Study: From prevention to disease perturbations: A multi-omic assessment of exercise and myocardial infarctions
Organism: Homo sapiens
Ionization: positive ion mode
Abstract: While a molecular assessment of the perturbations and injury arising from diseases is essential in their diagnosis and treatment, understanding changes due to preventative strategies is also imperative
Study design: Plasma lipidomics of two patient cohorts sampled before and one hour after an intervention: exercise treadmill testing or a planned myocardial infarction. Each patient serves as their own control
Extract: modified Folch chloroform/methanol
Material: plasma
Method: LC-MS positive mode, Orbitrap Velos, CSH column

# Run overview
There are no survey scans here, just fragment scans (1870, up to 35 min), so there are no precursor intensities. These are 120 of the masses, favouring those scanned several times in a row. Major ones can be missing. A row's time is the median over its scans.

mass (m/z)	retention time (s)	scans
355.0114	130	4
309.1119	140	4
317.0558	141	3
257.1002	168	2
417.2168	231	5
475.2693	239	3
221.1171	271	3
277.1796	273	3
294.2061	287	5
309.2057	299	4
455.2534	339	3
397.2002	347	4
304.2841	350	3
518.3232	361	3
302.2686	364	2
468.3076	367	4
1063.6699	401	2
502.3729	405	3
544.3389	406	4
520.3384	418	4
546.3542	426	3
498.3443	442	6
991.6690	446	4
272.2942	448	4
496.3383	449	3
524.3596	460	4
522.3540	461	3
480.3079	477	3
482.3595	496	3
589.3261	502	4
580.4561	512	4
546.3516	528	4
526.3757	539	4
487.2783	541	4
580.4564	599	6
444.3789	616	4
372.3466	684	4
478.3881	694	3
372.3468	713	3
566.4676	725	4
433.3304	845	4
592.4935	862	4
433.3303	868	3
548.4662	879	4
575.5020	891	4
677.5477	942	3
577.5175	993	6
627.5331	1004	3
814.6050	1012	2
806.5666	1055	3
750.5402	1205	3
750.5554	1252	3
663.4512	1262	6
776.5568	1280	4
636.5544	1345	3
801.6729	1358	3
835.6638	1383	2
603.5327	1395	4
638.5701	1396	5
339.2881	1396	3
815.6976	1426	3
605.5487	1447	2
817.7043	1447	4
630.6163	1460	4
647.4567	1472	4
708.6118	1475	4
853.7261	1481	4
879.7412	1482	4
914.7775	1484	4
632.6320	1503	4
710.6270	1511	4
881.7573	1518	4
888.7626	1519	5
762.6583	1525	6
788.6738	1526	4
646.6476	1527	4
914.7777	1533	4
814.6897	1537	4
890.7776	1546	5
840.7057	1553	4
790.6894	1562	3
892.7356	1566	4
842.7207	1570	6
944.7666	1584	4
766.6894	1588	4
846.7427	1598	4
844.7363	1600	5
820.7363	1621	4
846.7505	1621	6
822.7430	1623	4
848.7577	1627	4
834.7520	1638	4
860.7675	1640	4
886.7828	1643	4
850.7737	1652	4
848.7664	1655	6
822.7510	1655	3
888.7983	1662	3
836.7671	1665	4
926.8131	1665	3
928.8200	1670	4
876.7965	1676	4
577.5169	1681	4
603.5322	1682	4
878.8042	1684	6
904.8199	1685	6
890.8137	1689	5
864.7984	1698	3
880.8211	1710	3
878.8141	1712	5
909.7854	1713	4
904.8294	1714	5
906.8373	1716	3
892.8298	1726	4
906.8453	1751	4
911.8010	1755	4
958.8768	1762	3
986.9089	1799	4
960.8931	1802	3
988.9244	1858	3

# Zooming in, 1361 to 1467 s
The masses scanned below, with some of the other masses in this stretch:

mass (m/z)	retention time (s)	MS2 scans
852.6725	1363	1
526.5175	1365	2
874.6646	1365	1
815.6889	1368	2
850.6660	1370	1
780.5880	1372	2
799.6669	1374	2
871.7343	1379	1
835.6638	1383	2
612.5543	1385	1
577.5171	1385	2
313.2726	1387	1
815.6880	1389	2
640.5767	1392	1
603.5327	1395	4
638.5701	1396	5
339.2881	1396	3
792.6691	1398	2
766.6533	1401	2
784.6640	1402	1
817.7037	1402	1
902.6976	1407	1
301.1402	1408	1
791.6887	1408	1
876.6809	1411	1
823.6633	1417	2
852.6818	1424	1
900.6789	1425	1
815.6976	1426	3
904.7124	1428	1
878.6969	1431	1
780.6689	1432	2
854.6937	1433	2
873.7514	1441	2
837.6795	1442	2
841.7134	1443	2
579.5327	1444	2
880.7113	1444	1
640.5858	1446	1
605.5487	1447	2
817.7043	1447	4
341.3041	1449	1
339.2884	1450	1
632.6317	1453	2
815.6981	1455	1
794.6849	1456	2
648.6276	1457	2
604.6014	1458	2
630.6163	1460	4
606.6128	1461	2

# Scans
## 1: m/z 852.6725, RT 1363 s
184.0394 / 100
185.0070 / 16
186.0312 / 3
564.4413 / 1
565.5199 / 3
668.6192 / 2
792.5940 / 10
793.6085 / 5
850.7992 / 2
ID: Tentatively the lipid PC O-42:5 (C50H92NO7P, [M+H]+). The selected precursor is its M+2 isotope peak. Estimated probability 0.60.

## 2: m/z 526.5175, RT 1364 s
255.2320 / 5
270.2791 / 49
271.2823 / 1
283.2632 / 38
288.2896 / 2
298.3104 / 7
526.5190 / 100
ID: Composition C33H68NO3+; not identified further. This scan alone may not settle the call. Estimated probability 0.97.
Peaks:
- m/z 255.2320 C16H31O2+
- m/z 270.2791 C17H36NO+
- m/z 283.2632 C18H35O2+
- m/z 288.2896 C17H38NO2+
- m/z 298.3104 C19H40NO+
- m/z 526.5190 precursor

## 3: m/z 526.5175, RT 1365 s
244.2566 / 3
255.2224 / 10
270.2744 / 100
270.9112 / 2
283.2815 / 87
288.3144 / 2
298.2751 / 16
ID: Composition C33H68NO3+; not identified further. This scan alone may not settle the call.

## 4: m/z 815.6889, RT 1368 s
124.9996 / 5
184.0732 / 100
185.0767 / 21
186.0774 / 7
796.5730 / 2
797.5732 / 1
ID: Probably SM 42:2;O2, C47H93N2O6P, as [M+H]+. The selected precursor is its M+2 isotope peak. Estimated probability 0.77.

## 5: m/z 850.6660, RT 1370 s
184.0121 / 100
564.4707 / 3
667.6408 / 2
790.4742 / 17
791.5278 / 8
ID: Best ion formula, uncertain: C50H93NO7P+. This scan alone may not settle the call. Estimated probability 0.81.

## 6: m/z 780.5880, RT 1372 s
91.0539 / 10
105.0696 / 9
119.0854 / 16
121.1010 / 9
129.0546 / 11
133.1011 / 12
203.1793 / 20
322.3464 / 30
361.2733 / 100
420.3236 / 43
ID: Composition C45H83NO7P+; not identified further. Estimated probability 1.00. Likely class: Glycerophospholipids.
Peaks:
- m/z 91.0539 C7H7+
- m/z 105.0696 C8H9+
- m/z 119.0854 C9H11+
- m/z 121.1010 C9H13+
- m/z 129.0546 C6H9O3+
- m/z 133.1011 C10H13+
- m/z 203.1793 C15H23+
- m/z 322.3464 C22H44N+
- m/z 361.2733 C23H37O3+
- m/z 420.3236 C22H47NO4P+

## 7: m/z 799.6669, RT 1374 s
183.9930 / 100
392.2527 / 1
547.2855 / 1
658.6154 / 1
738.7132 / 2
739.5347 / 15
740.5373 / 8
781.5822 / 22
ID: Best ion formula, uncertain: C46H92N2O6P+. This scan alone may not settle the call.

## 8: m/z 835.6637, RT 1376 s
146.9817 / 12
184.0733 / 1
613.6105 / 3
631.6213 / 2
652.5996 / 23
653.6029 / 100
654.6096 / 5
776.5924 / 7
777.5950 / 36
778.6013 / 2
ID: Lipid SM 42:2;O2 (C47H93N2O6P, [M+Na]+); chains and positions are not fixed. Estimated probability 0.97.
Peaks:
- m/z 146.9817 C2H5NaO4P+
- m/z 776.5924 C44H84NNaO6P+ loss of C3H9N

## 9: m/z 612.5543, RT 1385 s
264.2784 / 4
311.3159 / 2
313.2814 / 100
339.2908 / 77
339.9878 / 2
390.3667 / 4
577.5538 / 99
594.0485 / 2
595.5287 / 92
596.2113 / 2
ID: Composition C37H74NO5+; not identified further. This scan alone may not settle the call.

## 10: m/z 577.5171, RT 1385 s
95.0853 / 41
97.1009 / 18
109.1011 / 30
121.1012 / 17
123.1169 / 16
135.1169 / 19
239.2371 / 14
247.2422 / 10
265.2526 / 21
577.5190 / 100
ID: Composition C37H69O4+; not identified further. Estimated probability 1.00. Likely class: Glycerolipids.
Peaks:
- m/z 95.0853 C7H11+
- m/z 97.1009 C7H13+
- m/z 109.1011 C8H13+
- m/z 121.1012 C9H13+
- m/z 123.1169 C9H15+
- m/z 135.1169 C10H15+
- m/z 239.2371 C16H31O+
- m/z 247.2422 C18H31+
- m/z 265.2526 C18H33O+
- m/z 577.5190 precursor

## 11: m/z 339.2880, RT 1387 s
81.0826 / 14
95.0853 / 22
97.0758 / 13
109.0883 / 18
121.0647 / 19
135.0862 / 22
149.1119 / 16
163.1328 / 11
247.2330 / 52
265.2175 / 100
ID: Best ion formula, uncertain: C21H39O3+. Possibly formed in the source.

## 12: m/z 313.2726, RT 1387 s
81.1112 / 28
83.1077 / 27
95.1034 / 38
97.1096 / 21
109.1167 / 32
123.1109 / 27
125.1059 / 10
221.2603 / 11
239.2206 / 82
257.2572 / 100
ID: Best ion formula, uncertain: C19H37O3+. This scan alone may not settle the call. Much of the strong signal is not assigned to this ion.

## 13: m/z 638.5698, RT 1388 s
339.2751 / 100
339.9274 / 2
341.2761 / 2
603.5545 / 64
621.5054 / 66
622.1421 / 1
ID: Best ion formula, uncertain: C39H76NO5+.

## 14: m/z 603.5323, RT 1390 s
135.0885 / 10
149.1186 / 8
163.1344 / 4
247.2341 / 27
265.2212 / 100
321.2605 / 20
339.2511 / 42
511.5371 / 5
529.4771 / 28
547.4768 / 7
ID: Composition C39H71O4+; not identified further. This scan alone may not settle the call.

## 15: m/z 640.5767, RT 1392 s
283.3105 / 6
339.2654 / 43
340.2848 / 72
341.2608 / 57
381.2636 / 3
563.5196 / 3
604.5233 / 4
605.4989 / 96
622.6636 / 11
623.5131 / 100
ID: Best ion formula, uncertain: C39H76NO5+. The selected precursor is its M+2 isotope peak.

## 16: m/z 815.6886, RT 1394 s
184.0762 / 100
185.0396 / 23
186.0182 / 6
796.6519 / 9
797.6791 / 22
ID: Tentatively the lipid SM 42:2;O2 (C47H93N2O6P, [M+H]+). The selected precursor is its M+2 isotope peak. Estimated probability 0.60.

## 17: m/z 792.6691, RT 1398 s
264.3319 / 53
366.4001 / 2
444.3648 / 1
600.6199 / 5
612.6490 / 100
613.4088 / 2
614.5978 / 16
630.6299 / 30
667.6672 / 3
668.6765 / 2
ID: Composition C48H90NO7+; not identified further. This scan alone may not settle the call.

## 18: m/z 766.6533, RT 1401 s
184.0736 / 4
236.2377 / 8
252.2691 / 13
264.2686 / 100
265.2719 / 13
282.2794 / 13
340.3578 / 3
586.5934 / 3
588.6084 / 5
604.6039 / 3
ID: Likely formula C46H89NO8 ([M+H-H2O]+, ion C46H88NO7+). Estimated probability 0.98.
Peaks:
- m/z 236.2377 C16H30N+
- m/z 252.2691 C17H34N+
- m/z 264.2686 C18H34N+
- m/z 282.2794 C18H36NO+
- m/z 588.6084 C40H78NO+

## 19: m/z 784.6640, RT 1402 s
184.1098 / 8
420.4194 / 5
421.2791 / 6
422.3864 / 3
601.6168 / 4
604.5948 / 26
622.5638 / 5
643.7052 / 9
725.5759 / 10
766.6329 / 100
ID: Best ion formula, uncertain: C46H90NO8+. Estimated probability 0.80.
Peaks:
- m/z 420.4194 C28H54NO+
- m/z 421.2791 C21H41O8+
- m/z 604.5948 C44H76+•
- m/z 766.6329 C46H86O8+•

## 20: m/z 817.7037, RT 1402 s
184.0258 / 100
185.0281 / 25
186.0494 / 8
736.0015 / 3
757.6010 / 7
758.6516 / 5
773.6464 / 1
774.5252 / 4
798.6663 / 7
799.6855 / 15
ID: Best ion formula, uncertain: C47H96N2O6P+. The selected precursor is its M+2 isotope peak.

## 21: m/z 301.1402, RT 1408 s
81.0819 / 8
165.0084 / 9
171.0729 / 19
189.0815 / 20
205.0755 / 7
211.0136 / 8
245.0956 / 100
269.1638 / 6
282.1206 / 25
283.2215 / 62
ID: Best ion formula, uncertain: C16H22NaO4+. This scan alone may not settle the call.

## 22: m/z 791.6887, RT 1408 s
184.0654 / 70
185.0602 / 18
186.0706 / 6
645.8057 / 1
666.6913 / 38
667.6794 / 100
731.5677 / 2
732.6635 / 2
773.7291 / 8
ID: Best ion formula, uncertain: C45H94N2O6P+. The selected precursor is its M+2 isotope peak. Estimated probability 0.72.

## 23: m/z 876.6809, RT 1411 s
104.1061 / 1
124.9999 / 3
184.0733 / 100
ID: Probably PC O-44:6, C52H94NO7P, as [M+H]+. Estimated probability 0.84.
Peaks:
- m/z 184.0733 C5H15NO4P+

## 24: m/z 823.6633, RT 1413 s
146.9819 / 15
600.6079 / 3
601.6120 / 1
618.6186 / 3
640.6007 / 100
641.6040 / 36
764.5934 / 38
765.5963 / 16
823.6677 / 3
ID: Likely formula C46H93N2O6P ([M+Na]+, ion C46H93N2NaO6P+). Estimated probability 0.90. Likely class: Sphingolipids.
Peaks:
- m/z 146.9819 C2H5NaO4P+
- m/z 764.5934 C43H84NNaO6P+ loss of C3H9N
- m/z 823.6677 precursor

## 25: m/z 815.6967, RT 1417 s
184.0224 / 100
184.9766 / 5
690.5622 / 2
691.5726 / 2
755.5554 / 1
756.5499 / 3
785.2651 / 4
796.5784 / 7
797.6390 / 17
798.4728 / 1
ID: Best ion formula, uncertain: C47H96N2O6P+.

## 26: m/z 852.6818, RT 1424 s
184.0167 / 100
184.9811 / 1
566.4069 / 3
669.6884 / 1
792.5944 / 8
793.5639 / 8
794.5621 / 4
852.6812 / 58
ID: Likely formula C50H94NO7P ([M+H]+, ion C50H95NO7P+). Estimated probability 0.85. Likely class: Glycerophospholipids. This scan alone may not settle the call.
Peaks:
- m/z 184.0167 C7H7NO3P+
- m/z 852.6812 precursor

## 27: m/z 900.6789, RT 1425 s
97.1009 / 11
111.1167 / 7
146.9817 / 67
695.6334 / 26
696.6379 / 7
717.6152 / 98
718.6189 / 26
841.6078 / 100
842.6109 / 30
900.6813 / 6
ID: Likely formula C52H96NO7P ([M+Na]+, ion C52H96NNaO7P+). Estimated probability 0.96. Likely class: Glycerophospholipids.
Peaks:
- m/z 97.1009 C7H13+
- m/z 111.1167 C8H15+
- m/z 146.9817 C2H5NaO4P+
- m/z 841.6078 C49H87NaO7P+ loss of C3H9N
- m/z 900.6813 precursor

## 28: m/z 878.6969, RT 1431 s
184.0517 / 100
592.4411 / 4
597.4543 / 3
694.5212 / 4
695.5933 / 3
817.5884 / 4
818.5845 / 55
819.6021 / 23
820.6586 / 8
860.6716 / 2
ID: Tentatively the lipid PC 44:3 (C52H98NO8P, [M+H-H2O]+). Estimated probability 0.52.
Peaks:
- m/z 820.6586 C49H91NO6P+ loss of C3H6O

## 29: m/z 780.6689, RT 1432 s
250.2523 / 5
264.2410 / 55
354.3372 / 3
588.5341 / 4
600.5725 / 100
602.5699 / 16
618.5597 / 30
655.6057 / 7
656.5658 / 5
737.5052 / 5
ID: Likely formula C47H91NO8 ([M+H-H2O]+, ion C47H90NO7+). Estimated probability 0.92. Likely class: Sphingolipids. This scan alone may not settle the call.
Peaks:
- m/z 250.2523 C17H32N+
- m/z 588.5341 C38H70NO3+
- m/z 600.5725 C40H74NO2+
- m/z 602.5699 C36H76NO5+
- m/z 618.5597 C40H74O4+•

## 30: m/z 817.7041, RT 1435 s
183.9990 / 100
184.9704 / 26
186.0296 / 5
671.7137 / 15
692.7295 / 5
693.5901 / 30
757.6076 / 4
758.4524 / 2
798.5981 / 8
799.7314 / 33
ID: Best ion formula, uncertain: C47H96N2O6P+. The selected precursor is its M+2 isotope peak.

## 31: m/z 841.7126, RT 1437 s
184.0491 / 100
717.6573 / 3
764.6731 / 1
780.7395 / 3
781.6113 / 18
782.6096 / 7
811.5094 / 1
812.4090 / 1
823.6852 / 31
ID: Lipid SM 44:2;O2 (C49H97N2O6P, [M+H]+); chains and positions are not fixed. This scan alone may not settle the call. Estimated probability 0.91.

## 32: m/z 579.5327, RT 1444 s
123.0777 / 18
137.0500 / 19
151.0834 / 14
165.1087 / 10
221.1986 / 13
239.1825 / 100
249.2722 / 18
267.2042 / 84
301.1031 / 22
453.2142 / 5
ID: Composition C37H71O4+; not identified further. This scan alone may not settle the call.

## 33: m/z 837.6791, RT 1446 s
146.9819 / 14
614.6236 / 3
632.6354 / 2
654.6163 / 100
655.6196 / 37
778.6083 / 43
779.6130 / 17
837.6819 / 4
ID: Likely formula C47H95N2O6P ([M+Na]+, ion C47H95N2NaO6P+). Estimated probability 0.99. Likely class: Sphingolipids.
Peaks:
- m/z 146.9819 C2H5NaO4P+
- m/z 778.6083 C44H86NNaO6P+ loss of C3H9N
- m/z 837.6819 precursor

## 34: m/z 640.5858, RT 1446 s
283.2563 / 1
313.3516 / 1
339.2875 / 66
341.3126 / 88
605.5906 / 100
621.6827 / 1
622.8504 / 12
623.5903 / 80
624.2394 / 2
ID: Best ion formula, uncertain: C39H78NO5+. Much of the strong signal is not assigned to this ion.

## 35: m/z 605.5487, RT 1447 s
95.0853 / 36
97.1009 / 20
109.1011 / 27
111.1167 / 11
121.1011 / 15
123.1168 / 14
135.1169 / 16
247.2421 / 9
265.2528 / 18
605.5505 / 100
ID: Composition C39H73O4+; not identified further. Estimated probability 1.00. Likely class: Glycerolipids.
Peaks:
- m/z 95.0853 C7H11+
- m/z 97.1009 C7H13+
- m/z 109.1011 C8H13+
- m/z 111.1167 C8H15+
- m/z 121.1011 C9H13+
- m/z 123.1168 C9H15+
- m/z 135.1169 C10H15+
- m/z 247.2421 C18H31+
- m/z 265.2528 C18H33O+
- m/z 605.5505 precursor

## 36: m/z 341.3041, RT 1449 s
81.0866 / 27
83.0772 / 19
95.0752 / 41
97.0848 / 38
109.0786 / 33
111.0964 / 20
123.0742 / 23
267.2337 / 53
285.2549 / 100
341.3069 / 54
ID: Best ion formula, uncertain: C21H41O3+. This scan alone may not settle the call.

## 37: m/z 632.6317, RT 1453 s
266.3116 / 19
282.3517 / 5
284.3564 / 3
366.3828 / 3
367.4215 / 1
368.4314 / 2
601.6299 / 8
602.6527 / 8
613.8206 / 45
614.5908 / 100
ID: Composition C42H82NO2+; not identified further. This scan alone may not settle the call. Much of the strong signal is not assigned to this ion.

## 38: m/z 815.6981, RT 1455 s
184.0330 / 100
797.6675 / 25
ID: Best ion formula, uncertain: C47H96N2O6P+. Much of the strong signal is not assigned to this ion.

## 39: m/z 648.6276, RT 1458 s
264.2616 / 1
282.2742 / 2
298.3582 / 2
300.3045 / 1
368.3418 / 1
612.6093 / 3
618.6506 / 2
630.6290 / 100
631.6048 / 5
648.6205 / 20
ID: Best ion formula, uncertain: C42H82NO3+. This scan alone may not settle the call. Much of the strong signal is not assigned to this ion.

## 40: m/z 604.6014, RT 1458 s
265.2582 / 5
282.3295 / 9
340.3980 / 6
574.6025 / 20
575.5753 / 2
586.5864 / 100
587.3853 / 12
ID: Best ion formula, uncertain: C40H78NO2+.

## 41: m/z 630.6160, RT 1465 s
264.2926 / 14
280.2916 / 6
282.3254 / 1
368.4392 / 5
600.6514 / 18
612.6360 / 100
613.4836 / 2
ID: Composition C42H80NO2+; not identified further. This scan alone may not settle the call. Much of the strong signal is not assigned to this ion.

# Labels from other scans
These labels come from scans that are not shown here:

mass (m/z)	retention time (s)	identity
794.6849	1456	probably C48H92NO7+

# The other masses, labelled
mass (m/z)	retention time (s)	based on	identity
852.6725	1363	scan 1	perhaps an isotope peak of C50H93NO7P+
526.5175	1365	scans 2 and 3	probably C33H68NO3+
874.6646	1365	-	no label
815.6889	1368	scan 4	perhaps an isotope peak of C47H94N2O6P+
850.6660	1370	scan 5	tentatively C50H93NO7P+
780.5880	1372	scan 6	C45H83NO7P+
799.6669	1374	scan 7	tentatively C46H92N2O6P+
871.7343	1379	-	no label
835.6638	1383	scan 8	SM 42:2;O2, C47H93N2O6P [M+Na]+
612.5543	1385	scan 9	probably C37H74NO5+
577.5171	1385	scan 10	C37H69O4+
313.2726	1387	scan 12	tentatively C19H37O3+ (the spectrum may be mixed)
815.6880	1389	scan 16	perhaps an isotope peak of C47H94N2O6P+
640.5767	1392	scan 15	perhaps an isotope peak of C39H76NO5+
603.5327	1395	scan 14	probably C39H71O4+
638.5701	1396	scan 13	tentatively C39H76NO5+
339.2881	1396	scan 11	tentatively C21H39O3+
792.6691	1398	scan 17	probably C48H90NO7+
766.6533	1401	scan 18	probably C46H89NO8 [M+H-H2O]+
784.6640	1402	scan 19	tentatively C46H90NO8+
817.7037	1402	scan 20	perhaps an isotope peak of C47H96N2O6P+
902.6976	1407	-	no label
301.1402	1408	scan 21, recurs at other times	tentatively C16H22NaO4+ (perhaps background, or a peak's tail)
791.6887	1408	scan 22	perhaps an isotope peak of C45H94N2O6P+
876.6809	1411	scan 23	likely PC O-44:6, C52H94NO7P [M+H]+
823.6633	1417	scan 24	probably C46H93N2O6P [M+Na]+
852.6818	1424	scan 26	probably C50H94NO7P [M+H]+
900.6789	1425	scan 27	probably C52H96NO7P [M+Na]+
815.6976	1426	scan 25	tentatively C47H96N2O6P+
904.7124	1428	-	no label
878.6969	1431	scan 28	tentatively PC 44:3, C52H98NO8P [M+H-H2O]+
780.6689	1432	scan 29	probably C47H91NO8 [M+H-H2O]+
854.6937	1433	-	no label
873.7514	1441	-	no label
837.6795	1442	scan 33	probably C47H95N2O6P [M+Na]+
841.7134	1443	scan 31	likely SM 44:2;O2, C49H97N2O6P [M+H]+
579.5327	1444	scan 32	probably C37H71O4+
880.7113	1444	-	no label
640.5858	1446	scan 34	tentatively C39H78NO5+ (the spectrum may be mixed)
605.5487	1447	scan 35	C39H73O4+
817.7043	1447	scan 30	perhaps an isotope peak of C47H96N2O6P+
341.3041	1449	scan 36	tentatively C21H41O3+
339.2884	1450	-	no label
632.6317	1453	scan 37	probably C42H82NO2+ (the spectrum may be mixed)
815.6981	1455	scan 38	tentatively C47H96N2O6P+ (the spectrum may be mixed)
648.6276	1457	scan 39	tentatively C42H82NO3+ (the spectrum may be mixed)
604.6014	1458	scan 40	tentatively C40H78NO2+
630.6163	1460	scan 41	probably C42H80NO2+ (the spectrum may be mixed)
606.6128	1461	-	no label